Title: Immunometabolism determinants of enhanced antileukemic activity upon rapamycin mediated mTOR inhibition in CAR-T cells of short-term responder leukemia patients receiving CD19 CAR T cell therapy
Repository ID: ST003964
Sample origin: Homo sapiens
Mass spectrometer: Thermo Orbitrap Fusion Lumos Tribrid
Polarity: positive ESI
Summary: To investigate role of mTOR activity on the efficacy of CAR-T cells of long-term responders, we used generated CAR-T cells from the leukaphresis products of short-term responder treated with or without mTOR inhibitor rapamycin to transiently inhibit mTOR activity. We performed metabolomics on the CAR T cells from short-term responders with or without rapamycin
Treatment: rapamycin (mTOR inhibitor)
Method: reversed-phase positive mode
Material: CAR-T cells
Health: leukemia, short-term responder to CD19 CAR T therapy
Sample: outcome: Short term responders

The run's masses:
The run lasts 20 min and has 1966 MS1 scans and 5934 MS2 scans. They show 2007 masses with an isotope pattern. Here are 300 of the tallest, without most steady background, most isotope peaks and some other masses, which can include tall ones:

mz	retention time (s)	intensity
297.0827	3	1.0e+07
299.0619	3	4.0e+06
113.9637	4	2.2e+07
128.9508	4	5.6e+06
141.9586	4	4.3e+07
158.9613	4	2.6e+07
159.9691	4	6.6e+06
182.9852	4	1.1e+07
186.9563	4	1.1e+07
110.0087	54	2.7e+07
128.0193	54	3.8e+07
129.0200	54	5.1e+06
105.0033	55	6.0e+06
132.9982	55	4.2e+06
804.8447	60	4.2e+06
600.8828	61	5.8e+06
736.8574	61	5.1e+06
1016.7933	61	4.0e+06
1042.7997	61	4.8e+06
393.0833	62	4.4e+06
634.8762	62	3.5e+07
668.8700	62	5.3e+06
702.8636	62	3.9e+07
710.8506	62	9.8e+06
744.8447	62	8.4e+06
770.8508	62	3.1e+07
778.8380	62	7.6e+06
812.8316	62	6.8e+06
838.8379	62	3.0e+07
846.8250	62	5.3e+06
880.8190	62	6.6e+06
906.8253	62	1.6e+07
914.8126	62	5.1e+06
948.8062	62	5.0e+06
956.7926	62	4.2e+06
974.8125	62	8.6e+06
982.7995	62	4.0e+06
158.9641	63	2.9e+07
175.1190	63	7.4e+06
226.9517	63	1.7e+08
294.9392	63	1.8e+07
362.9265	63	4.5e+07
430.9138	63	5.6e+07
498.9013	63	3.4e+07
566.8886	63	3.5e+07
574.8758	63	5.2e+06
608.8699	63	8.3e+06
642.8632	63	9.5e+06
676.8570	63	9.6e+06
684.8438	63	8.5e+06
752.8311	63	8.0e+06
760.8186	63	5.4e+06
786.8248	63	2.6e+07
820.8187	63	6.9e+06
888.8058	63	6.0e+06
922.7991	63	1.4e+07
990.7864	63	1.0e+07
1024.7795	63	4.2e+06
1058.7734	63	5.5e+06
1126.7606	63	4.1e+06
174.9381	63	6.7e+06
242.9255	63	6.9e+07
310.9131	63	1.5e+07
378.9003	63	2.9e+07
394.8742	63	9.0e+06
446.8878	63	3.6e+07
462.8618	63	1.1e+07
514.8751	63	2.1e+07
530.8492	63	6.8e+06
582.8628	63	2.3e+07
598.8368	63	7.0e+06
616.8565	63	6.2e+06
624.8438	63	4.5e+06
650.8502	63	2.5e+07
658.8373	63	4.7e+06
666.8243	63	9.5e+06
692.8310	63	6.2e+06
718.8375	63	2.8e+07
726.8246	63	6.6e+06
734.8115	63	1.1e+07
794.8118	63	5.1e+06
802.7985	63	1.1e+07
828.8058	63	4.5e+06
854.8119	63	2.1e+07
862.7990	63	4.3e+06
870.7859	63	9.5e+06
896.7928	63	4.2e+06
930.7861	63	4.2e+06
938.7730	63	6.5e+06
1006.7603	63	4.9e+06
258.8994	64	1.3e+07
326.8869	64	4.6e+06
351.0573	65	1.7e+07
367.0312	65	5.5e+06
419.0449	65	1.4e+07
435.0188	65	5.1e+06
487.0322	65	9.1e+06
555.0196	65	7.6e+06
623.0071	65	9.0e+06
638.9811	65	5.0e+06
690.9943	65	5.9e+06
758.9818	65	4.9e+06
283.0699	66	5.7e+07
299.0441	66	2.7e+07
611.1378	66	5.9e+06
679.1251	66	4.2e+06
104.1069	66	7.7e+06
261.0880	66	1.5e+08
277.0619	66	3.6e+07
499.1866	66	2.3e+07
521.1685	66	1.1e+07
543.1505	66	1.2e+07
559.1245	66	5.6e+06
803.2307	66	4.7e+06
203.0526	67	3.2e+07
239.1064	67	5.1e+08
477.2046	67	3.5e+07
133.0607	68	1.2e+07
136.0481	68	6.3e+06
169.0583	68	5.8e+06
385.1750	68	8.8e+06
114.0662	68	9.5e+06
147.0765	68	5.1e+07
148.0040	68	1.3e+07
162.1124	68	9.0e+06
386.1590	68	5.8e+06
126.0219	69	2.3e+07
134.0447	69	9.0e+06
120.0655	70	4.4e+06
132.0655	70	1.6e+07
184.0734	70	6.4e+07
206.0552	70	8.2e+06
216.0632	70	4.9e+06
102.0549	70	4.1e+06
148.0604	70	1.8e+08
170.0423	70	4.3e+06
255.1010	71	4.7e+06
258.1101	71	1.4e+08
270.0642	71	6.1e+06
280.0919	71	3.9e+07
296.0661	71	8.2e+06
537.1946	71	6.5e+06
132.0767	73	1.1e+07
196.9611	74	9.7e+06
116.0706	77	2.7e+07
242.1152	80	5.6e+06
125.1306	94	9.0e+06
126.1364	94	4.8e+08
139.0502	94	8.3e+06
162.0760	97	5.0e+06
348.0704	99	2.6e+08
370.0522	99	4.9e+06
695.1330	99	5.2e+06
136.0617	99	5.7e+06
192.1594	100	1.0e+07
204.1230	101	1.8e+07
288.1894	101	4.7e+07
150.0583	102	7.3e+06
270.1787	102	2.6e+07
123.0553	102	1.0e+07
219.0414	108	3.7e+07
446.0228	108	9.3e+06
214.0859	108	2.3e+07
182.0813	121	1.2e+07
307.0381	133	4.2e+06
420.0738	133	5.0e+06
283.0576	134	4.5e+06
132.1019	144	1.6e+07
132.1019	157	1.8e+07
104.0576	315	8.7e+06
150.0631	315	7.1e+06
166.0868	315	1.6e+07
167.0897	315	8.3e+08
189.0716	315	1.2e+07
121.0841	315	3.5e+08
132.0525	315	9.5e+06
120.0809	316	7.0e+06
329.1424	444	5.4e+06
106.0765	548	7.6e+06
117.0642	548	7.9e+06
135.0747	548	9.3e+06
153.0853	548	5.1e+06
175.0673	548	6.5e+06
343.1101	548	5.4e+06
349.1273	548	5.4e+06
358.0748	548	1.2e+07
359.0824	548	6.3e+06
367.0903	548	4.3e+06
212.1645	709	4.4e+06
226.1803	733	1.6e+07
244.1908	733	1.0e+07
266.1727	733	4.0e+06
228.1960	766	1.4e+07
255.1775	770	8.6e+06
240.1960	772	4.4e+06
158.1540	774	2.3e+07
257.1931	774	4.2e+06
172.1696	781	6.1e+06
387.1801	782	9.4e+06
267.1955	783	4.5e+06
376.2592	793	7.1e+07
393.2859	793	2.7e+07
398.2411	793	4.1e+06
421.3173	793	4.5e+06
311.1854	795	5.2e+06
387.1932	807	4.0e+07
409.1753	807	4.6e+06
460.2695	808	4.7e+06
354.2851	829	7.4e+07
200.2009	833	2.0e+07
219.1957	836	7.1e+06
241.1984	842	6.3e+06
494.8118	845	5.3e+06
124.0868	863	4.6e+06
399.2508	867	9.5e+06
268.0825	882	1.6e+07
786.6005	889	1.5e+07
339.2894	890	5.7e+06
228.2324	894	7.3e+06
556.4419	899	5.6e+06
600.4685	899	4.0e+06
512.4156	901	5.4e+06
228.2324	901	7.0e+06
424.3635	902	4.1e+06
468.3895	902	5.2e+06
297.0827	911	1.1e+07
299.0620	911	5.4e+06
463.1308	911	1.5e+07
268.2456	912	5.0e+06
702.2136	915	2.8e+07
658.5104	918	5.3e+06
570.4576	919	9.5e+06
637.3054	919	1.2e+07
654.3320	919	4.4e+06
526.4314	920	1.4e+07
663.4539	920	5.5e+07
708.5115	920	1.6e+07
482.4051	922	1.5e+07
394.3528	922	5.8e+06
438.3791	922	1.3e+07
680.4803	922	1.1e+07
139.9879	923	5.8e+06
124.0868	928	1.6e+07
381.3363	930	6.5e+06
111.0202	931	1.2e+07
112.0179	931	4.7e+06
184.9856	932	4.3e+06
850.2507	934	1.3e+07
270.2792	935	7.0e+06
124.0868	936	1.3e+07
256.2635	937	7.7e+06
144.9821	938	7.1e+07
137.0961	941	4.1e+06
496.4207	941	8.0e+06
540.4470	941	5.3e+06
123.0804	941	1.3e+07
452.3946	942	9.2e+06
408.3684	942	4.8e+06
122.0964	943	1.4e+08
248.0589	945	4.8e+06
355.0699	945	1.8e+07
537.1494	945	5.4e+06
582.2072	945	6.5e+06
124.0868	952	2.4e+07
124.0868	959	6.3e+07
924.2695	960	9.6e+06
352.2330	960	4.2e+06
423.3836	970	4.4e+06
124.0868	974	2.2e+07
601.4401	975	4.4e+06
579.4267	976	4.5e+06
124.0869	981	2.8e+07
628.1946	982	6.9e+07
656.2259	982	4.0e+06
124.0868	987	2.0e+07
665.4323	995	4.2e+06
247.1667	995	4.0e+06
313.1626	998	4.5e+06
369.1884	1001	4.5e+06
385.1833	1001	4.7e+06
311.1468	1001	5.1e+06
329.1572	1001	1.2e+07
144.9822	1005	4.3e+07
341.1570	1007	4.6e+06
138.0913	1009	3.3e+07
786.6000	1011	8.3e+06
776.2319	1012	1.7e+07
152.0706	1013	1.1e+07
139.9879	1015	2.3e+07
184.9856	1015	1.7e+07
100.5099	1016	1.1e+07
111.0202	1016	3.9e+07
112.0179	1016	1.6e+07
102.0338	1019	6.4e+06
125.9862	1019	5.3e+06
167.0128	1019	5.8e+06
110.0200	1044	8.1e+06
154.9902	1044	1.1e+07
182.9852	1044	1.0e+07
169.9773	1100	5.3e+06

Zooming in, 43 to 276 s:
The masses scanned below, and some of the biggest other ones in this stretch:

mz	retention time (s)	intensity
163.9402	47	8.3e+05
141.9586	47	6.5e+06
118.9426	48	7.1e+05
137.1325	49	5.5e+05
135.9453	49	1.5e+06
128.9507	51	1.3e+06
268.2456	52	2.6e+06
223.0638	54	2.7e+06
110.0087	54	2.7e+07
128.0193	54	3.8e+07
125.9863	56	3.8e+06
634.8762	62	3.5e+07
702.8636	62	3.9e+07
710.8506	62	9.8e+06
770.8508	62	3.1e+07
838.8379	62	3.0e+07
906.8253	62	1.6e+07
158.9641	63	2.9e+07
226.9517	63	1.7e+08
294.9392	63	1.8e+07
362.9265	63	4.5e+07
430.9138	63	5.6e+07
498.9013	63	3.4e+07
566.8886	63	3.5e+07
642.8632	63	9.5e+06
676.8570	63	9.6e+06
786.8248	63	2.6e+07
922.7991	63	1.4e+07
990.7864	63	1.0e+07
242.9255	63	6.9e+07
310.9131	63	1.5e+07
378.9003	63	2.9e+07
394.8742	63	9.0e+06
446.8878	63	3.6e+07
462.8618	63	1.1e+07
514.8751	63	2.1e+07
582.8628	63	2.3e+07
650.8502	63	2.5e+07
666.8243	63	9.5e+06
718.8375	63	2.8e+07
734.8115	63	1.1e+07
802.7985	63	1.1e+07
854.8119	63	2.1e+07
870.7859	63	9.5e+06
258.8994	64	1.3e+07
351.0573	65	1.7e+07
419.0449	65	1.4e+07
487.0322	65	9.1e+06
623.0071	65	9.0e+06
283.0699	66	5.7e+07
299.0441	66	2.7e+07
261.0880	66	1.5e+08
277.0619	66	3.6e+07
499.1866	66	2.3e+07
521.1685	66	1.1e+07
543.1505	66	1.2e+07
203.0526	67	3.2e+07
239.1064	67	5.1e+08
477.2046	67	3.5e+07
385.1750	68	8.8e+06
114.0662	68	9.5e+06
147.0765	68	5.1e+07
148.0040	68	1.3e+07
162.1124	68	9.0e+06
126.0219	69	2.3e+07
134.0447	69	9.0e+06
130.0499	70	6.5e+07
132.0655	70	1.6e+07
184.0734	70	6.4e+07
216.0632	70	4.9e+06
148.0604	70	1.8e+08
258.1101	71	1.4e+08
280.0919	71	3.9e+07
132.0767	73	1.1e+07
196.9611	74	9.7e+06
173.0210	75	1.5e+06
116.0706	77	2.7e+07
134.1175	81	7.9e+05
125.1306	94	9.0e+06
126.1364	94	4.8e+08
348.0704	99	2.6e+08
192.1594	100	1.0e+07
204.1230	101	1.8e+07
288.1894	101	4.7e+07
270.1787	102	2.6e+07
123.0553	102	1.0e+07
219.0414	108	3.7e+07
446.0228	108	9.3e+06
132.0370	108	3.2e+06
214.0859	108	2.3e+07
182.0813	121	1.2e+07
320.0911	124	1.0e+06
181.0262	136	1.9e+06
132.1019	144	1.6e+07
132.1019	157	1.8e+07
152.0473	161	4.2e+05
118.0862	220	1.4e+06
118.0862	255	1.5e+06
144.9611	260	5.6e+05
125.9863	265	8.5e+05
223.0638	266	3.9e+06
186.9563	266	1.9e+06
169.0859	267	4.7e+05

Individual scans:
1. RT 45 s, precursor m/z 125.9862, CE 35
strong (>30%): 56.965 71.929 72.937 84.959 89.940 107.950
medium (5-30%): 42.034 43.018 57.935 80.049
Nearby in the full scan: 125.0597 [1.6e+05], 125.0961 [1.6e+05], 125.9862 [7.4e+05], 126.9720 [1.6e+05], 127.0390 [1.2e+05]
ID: Reads as inorganic or metal-containing ion. Estimated probability 0.80.

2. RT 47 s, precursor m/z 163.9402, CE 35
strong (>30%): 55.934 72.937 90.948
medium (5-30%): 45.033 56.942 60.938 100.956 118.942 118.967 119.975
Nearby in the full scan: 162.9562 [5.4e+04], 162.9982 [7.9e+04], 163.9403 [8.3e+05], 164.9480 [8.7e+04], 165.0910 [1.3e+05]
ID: Reads as inorganic or metal-containing ion. Estimated probability 0.80.

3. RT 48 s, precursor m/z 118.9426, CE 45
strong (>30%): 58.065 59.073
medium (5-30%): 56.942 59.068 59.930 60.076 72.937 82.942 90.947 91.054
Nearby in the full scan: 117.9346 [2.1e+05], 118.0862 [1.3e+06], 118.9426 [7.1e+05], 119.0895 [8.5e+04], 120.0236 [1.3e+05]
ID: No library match. Formula: undetermined. Precursor loses CH2O2 to 72.937.

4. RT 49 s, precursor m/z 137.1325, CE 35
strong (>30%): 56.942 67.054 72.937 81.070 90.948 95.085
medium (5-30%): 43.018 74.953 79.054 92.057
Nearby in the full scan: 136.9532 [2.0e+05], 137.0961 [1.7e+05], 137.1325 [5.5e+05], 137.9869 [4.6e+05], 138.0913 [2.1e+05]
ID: Ion formula C10H17+; adduct and structure open. Some main peaks are unassigned, so the spectrum may be mixed. The spectrum may be mixed.

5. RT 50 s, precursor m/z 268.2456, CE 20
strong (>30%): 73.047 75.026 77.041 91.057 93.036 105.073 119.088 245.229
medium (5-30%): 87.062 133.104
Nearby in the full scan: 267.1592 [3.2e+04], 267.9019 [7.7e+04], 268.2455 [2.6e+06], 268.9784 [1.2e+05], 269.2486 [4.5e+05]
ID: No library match. Formula: undetermined.

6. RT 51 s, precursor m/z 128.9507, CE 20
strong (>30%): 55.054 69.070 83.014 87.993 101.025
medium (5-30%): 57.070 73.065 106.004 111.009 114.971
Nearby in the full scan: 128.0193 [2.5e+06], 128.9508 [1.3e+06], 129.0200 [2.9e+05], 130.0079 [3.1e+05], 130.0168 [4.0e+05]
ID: Tentative composition C2H3Cl2O2+. The call may need more than this one scan. Some main peaks are unassigned, so the spectrum may be mixed.

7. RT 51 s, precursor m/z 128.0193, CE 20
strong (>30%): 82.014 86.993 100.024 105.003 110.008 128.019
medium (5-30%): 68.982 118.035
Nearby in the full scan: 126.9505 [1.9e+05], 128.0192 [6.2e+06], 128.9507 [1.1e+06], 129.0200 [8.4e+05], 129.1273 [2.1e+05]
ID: Reads as magnesium adduct ion (MgC3H6NO3+). Estimated probability 0.92.

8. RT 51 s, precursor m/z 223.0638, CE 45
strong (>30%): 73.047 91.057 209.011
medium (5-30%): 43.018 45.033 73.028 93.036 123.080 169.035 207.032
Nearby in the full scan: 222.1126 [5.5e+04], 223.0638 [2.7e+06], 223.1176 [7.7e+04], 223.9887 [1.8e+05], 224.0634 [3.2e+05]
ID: Reads as metal adduct ion. Estimated probability 0.91.

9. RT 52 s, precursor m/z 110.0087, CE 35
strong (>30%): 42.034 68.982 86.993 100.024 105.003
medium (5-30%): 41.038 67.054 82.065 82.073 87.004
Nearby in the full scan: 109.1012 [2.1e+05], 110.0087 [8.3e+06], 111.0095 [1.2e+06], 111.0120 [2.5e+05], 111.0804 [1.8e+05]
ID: Reads as magnesium adduct ion (MgC3H4NO2+). Estimated probability 0.51.

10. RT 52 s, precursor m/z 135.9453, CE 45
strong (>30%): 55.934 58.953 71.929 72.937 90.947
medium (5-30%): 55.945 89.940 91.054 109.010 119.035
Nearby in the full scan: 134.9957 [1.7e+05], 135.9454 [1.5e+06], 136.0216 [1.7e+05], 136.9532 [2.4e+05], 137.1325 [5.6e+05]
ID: Reads as inorganic or metal-containing ion. Estimated probability 0.80.

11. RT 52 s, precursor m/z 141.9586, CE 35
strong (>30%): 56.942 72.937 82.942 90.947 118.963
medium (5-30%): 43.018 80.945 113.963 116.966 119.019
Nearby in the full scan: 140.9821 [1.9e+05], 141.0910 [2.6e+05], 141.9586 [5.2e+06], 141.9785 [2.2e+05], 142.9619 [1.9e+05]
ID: Reads as inorganic or metal-containing ion. Estimated probability 0.80.

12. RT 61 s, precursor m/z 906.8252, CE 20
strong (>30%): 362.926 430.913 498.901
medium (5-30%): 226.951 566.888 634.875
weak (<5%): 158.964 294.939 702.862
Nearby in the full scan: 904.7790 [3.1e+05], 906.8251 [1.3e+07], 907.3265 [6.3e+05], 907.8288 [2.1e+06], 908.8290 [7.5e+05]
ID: Reads as salt cluster ion. Estimated probability 0.90.

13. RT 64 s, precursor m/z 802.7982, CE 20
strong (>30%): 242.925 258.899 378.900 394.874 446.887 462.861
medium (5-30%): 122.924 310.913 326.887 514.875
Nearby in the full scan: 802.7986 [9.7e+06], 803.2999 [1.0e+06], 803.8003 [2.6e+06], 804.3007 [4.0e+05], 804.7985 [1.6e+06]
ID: Reads as salt cluster ion (C11H7O18F6Na8K2+). Estimated probability 0.93.

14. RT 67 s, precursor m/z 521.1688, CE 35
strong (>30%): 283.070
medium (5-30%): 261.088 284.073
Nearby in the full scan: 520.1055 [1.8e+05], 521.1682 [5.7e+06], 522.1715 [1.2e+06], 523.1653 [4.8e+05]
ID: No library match. Formula: undetermined.

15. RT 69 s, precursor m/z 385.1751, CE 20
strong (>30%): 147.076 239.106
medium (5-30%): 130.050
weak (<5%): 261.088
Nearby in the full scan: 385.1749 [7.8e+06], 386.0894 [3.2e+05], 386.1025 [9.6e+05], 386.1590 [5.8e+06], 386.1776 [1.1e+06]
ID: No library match. Tentative formulas, best first: C21H25N2O5+ 0.11. Low-mass fragments fit 147.076 C5H11N2O3+, 130.050 C5H8NO3+.

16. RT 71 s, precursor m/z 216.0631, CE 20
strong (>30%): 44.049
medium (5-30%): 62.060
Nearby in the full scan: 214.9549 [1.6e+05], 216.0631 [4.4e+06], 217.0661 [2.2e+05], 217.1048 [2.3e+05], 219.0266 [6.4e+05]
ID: [M+H]+ of C5H14NO6P, probably glycerol-3-phosphoethanolamine, NCCOP(=O)(O)OCC(O)CO. Estimated probability 0.77.
Possible structures for C5H14NO6P [M+H]+ (probability): glycerol-3-phosphoethanolamine, NCCOP(=O)(O)OCC(O)CO: 77%; something else: 23%

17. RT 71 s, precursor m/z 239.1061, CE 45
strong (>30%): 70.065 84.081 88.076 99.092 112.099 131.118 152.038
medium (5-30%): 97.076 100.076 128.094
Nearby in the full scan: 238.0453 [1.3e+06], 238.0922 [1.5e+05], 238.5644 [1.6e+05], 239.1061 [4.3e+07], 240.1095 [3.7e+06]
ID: Neutral formula C8H18N2O4S ([M+H]+); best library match 4-(2-Hydroxyethyl)-1-piperazineethanesulfonic acid, SMILES O=S(=O)([O-])CCN1CC[NH+](CCO)CC1.

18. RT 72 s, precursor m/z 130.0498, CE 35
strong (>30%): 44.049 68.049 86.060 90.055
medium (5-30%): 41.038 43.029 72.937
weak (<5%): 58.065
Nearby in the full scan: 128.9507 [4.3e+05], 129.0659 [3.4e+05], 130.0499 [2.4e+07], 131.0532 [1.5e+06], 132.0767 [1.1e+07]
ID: Tentative composition C5H8NO3+. Estimated probability 0.52.

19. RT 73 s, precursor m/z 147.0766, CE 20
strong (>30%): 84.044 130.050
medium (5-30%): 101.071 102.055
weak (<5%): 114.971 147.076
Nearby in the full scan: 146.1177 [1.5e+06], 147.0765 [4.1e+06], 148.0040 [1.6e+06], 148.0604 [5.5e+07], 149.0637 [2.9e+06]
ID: C5H10N2O3, seen as [M+H]+; assigned to Glutamine, NC(=O)CCC(N)C(=O)O. Estimated probability 0.91.
Possible structures for C5H10N2O3 [M+H]+ (probability): Glutamine, NC(=O)CCC(N)C(=O)O: 91%; something else: 9%

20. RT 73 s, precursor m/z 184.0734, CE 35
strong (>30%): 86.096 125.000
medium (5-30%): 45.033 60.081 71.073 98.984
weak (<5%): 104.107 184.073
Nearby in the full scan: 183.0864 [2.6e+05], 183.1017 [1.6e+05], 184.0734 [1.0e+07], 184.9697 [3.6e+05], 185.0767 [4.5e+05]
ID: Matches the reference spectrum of Phosphocholine. Formula C5H14NO4P, ion [M+H]+, structure C[N+](C)(C)CCOP(=O)([O-])O.

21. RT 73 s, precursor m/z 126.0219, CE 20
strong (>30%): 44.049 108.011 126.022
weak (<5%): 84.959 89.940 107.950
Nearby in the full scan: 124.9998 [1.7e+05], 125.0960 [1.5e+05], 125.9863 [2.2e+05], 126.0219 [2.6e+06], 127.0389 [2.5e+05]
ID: [M+H]+, C2H7NO3S, NCCS(=O)(=O)O, Taurine [level 2]

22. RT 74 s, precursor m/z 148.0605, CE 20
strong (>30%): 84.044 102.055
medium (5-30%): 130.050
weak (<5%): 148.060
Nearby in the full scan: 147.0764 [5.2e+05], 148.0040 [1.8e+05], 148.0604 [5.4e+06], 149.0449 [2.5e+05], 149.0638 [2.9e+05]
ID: C5H9NO4, seen as [M+H]+. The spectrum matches glutamic acid, NC(CCC(=O)O)C(=O)O (MSI level 2).

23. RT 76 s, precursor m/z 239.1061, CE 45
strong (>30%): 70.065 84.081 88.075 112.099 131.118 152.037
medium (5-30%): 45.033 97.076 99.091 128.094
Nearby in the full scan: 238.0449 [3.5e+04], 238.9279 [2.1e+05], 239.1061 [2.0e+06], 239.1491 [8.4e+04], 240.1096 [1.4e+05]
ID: Level 2: 4-(2-Hydroxyethyl)-1-piperazineethanesulfonic acid | C8H18N2O4S | [M+H]+ | O=S(=O)([O-])CCN1CC[NH+](CCO)CC1

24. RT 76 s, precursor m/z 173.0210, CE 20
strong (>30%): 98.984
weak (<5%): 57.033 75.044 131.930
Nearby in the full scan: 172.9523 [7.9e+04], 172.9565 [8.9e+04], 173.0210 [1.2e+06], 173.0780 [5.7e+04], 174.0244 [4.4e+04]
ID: Tentatively Glycerol 3-phosphate, O=P(O)(O)OCC(O)CO (C3H9O6P, [M+H]+). Estimated probability 0.52.
Possible structures for C3H9O6P [M+H]+ (probability): Glycerol 3-phosphate, O=P(O)(O)OCC(O)CO: 52%; Glycerol 2-phosphate, O=P(O)(O)OC(CO)CO: 13%; something else: 35%

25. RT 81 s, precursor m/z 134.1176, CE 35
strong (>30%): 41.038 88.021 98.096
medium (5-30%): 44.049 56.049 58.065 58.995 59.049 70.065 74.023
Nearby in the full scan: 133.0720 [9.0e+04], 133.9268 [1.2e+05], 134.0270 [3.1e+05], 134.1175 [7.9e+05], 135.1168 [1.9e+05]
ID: Tentatively Diisopropanolamine, CC(O)CNCC(C)O (C6H15NO2, [M+H]+). Estimated probability 0.56.
Possible structures for C6H15NO2 [M+H]+ (probability): Diisopropanolamine, CC(O)CNCC(C)O: 56%; something else: 44%

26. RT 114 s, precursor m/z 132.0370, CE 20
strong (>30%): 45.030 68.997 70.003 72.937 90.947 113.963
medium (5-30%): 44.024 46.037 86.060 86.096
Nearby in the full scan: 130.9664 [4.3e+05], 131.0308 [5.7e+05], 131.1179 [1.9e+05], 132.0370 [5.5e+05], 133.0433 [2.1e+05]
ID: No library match. Formula: undetermined.

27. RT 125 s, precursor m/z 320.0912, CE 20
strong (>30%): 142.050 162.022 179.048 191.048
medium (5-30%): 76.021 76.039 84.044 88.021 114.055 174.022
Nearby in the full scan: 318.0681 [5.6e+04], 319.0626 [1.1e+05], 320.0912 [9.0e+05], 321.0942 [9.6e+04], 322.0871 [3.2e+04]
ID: Likely formula C11H17N3O6S ([M+H]+, ion C11H18N3O6S+). Estimated probability 0.85. Class: Carboxylic acids and derivatives.
Possible structures for C11H17N3O6S [M+H]+ (probability): NC(CSCN1C(=O)CCC1C(=O)O)C(=O)NCC(=O)O: 19%; something else: 81%

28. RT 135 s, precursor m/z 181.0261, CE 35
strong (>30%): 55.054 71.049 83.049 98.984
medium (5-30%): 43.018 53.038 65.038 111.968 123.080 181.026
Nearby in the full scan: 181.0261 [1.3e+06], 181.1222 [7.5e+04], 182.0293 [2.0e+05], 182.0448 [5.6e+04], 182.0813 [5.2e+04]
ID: Tentative composition C5H10O5P+. Estimated probability 0.53.

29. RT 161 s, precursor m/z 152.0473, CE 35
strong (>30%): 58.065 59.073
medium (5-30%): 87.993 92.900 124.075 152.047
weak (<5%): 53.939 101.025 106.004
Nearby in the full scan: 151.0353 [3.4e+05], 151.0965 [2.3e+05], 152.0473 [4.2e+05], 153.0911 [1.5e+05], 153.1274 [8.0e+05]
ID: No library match. Tentative formulas, best first: C5H11ClNO2+ 0.27; C4H11NO3P+ 0.08. Low-mass fragments fit 58.065 C3H8N+.

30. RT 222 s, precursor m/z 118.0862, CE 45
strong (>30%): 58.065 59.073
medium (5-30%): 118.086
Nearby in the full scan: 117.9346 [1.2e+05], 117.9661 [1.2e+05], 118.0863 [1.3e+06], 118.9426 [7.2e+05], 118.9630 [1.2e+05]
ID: Ion formula C5H12NO2+; adduct and structure open. Estimated probability 1.00.

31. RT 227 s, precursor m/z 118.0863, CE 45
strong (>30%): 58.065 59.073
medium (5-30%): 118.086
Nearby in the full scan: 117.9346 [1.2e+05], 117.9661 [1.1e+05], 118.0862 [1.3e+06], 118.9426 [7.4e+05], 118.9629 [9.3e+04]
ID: Ion formula C5H12NO2+; adduct and structure open. Estimated probability 1.00. Class: Carboxylic acids and derivatives.

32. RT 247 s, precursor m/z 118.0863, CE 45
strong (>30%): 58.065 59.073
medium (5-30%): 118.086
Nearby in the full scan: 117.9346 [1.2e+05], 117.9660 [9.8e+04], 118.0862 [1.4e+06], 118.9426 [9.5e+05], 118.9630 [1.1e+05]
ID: Ion formula C5H12NO2+; adduct and structure open. Estimated probability 1.00.

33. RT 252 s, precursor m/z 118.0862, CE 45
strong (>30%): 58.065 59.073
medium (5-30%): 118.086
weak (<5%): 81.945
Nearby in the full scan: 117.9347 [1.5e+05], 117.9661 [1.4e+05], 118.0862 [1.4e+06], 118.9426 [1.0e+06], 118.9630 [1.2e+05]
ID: Ion formula C5H12NO2+; adduct and structure open. Estimated probability 1.00. Class: Carboxylic acids and derivatives.

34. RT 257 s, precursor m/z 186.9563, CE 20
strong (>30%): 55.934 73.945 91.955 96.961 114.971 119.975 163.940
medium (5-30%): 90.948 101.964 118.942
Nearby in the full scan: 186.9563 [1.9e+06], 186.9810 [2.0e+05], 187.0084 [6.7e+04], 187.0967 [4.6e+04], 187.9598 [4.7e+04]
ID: Reads as inorganic or metal-containing ion. Estimated probability 0.80.

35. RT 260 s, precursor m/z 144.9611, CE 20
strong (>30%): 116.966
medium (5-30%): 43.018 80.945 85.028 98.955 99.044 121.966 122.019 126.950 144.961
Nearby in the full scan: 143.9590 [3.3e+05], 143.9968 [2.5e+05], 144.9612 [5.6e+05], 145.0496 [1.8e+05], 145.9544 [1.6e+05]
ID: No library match. Formula: undetermined. Precursor loses CO to 116.966, CH2O2 to 98.955.

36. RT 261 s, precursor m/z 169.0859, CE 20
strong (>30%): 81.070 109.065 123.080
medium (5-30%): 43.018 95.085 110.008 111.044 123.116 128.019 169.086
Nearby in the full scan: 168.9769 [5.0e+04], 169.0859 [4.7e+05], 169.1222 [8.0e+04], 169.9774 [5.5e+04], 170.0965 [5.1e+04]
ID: Likely formula C9H12O3 ([M+H]+, ion C9H13O3+). Estimated probability 0.82.
Possible structures for C9H12O3 [M+H]+ (probability): 3-methyl-2-(3-oxobutyl)-2H-furan-5-one, CC(=O)CCC1OC(=O)C=C1C: 27%; 3,5-dimethyl-5-(2-oxopropyl)furan-2-one, CC(=O)CC1(C)C=C(C)C(=O)O1: 14%; CC(=O)CCC1=C(C)COC1=O (in silico): 5%; something else: 54%

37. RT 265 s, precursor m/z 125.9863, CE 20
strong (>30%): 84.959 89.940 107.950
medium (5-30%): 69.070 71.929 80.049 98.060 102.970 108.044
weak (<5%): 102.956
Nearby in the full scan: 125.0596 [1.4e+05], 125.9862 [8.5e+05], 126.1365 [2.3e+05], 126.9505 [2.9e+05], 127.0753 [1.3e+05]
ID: Reads as inorganic or metal-containing ion. Estimated probability 0.80.

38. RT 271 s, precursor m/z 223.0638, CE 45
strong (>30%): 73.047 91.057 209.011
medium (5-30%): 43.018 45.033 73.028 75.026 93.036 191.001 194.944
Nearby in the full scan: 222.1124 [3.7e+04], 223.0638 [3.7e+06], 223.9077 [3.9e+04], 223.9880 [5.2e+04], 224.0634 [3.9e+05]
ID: Reads as metal adduct ion. Estimated probability 0.91.

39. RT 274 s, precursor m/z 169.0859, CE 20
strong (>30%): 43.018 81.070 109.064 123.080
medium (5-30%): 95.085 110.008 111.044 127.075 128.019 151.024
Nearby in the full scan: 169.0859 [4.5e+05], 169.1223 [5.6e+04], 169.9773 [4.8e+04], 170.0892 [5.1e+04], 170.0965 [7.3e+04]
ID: Likely formula C9H12O3 ([M+H]+, ion C9H13O3+). Estimated probability 0.83.
Possible structures for C9H12O3 [M+H]+ (probability): 3-methyl-2-(3-oxobutyl)-2H-furan-5-one, CC(=O)CCC1OC(=O)C=C1C: 27%; 3,5-dimethyl-5-(2-oxopropyl)furan-2-one, CC(=O)CC1(C)C=C(C)C(=O)O1: 14%; CC(=O)CCC1=C(C)COC1=O (in silico): 5%; something else: 54%

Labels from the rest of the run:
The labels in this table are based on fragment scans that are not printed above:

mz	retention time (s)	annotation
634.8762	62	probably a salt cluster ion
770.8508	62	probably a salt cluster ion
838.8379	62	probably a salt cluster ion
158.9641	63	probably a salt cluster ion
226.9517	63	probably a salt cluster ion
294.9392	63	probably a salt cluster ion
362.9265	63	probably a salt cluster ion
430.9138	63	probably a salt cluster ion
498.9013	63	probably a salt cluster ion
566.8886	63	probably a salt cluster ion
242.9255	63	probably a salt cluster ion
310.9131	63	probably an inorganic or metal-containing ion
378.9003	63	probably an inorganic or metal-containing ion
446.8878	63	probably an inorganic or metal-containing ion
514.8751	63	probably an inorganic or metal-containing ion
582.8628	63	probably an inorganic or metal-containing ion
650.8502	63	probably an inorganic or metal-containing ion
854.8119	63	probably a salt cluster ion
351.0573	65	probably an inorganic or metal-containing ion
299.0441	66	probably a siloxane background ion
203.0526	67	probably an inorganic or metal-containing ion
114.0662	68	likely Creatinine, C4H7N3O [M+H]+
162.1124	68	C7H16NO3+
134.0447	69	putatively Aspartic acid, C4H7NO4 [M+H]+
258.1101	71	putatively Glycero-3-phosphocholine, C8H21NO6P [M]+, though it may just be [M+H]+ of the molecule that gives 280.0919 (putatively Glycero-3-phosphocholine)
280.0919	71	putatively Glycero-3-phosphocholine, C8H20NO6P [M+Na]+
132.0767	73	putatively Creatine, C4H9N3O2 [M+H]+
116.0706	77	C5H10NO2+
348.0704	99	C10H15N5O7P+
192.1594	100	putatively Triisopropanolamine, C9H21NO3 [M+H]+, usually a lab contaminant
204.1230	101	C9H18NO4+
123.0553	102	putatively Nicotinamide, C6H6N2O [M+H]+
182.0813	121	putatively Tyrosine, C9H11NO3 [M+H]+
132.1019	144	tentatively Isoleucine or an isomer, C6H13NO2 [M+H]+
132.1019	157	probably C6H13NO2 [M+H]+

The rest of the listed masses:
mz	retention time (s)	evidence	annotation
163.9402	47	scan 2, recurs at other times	probably an inorganic or metal-containing ion (perhaps background, or a peak's tail)
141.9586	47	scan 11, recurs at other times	probably an inorganic or metal-containing ion (perhaps background, or a peak's tail)
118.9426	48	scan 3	unknown
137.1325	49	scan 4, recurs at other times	probably C10H17+ (the spectrum may be mixed) (perhaps background, or a peak's tail)
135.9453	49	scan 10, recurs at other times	probably an inorganic or metal-containing ion (perhaps background, or a peak's tail)
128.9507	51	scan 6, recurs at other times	tentatively C2H3Cl2O2+ (the spectrum may be mixed) (perhaps background, or a peak's tail)
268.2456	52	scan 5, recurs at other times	unknown (perhaps background, or a peak's tail)
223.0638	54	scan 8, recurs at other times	probably a metal adduct ion (perhaps background, or a peak's tail)
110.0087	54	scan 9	probably a magnesium adduct ion
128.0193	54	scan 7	probably a magnesium adduct ion
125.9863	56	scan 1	probably an inorganic or metal-containing ion
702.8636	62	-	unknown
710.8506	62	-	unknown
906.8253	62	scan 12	probably a salt cluster ion
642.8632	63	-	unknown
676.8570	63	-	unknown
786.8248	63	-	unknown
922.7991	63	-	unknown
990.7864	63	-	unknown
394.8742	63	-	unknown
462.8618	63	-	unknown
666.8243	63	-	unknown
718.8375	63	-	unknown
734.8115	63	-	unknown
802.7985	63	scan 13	probably a salt cluster ion
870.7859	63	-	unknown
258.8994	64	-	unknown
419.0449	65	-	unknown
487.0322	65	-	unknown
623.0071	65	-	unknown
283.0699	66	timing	probably [M+2Na-H]+ of the molecule that gives 239.1064 (C8H18N2O4S), usually a lab contaminant
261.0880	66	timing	probably [M+Na]+ of the molecule that gives 239.1064 (C8H18N2O4S), usually a lab contaminant
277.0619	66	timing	probably [M+K]+ of the molecule that gives 239.1064 (C8H18N2O4S), usually a lab contaminant
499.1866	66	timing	probably [2M+Na]+ of the molecule that gives 239.1064 (C8H18N2O4S), usually a lab contaminant
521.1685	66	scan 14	unknown
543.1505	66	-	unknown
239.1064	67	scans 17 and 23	putatively 4-(2-Hydroxyethyl)-1-piperazineethanesulfonic acid, C8H18N2O4S [M+H]+, usually a lab contaminant
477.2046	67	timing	probably [2M+H]+ of the molecule that gives 239.1064 (C8H18N2O4S), usually a lab contaminant
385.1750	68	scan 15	unknown
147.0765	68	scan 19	Glutamine, C5H10N2O3 [M+H]+
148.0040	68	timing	probably [M+Na]+ of the molecule that gives 126.0219 (putatively Taurine)
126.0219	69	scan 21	putatively Taurine, C2H7NO3S [M+H]+
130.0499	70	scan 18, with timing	C5H8NO3+, probably an in-source fragment of the molecule that gives 148.0604 (putatively glutamic acid)
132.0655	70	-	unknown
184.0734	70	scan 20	putatively Phosphocholine, C5H14NO4P [M+H]+
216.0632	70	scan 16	likely glycerol-3-phosphoethanolamine, C5H14NO6P [M+H]+
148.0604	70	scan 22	putatively glutamic acid, C5H9NO4 [M+H]+
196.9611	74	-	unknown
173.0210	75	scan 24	tentatively Glycerol 3-phosphate, C3H9O6P [M+H]+
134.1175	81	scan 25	tentatively Diisopropanolamine, C6H15NO2 [M+H]+, usually a lab contaminant
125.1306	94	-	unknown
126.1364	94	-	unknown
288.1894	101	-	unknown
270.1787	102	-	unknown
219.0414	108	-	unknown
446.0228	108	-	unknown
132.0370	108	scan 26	unknown
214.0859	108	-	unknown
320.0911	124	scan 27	probably C11H17N3O6S [M+H]+
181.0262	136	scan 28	tentatively C5H10O5P+
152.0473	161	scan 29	unknown
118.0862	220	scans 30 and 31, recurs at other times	C5H12NO2+ (perhaps background, or a peak's tail)
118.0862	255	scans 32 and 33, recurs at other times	C5H12NO2+ (perhaps background, or a peak's tail)
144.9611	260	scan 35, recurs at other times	unknown (perhaps background, or a peak's tail)
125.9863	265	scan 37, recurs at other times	probably an inorganic or metal-containing ion (perhaps background, or a peak's tail)
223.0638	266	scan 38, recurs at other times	probably a metal adduct ion (perhaps background, or a peak's tail)
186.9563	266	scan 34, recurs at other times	probably an inorganic or metal-containing ion (perhaps background, or a peak's tail)
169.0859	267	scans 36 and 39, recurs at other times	probably C9H12O3 [M+H]+ (perhaps background, or a peak's tail)

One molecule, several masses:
- At 67 s, 6 masses probably come from one molecule, putatively 4-(2-Hydroxyethyl)-1-piperazineethanesulfonic acid (C8H18N2O4S), usually a lab contaminant: 239.1064 [M+H]+, 261.0880 [M+Na]+, 277.0619 [M+K]+, 283.0699 [M+2Na-H]+, 477.2046 [2M+H]+ and 499.1866 [2M+Na]+.
- At 69 s, 2 masses probably come from one molecule, putatively Taurine (C2H7NO3S): 126.0219 [M+H]+ and 148.0040 [M+Na]+.
- At 70 s, 2 masses probably come from one molecule, putatively glutamic acid (C5H9NO4): 148.0604 [M+H]+ and 130.0499 fragment.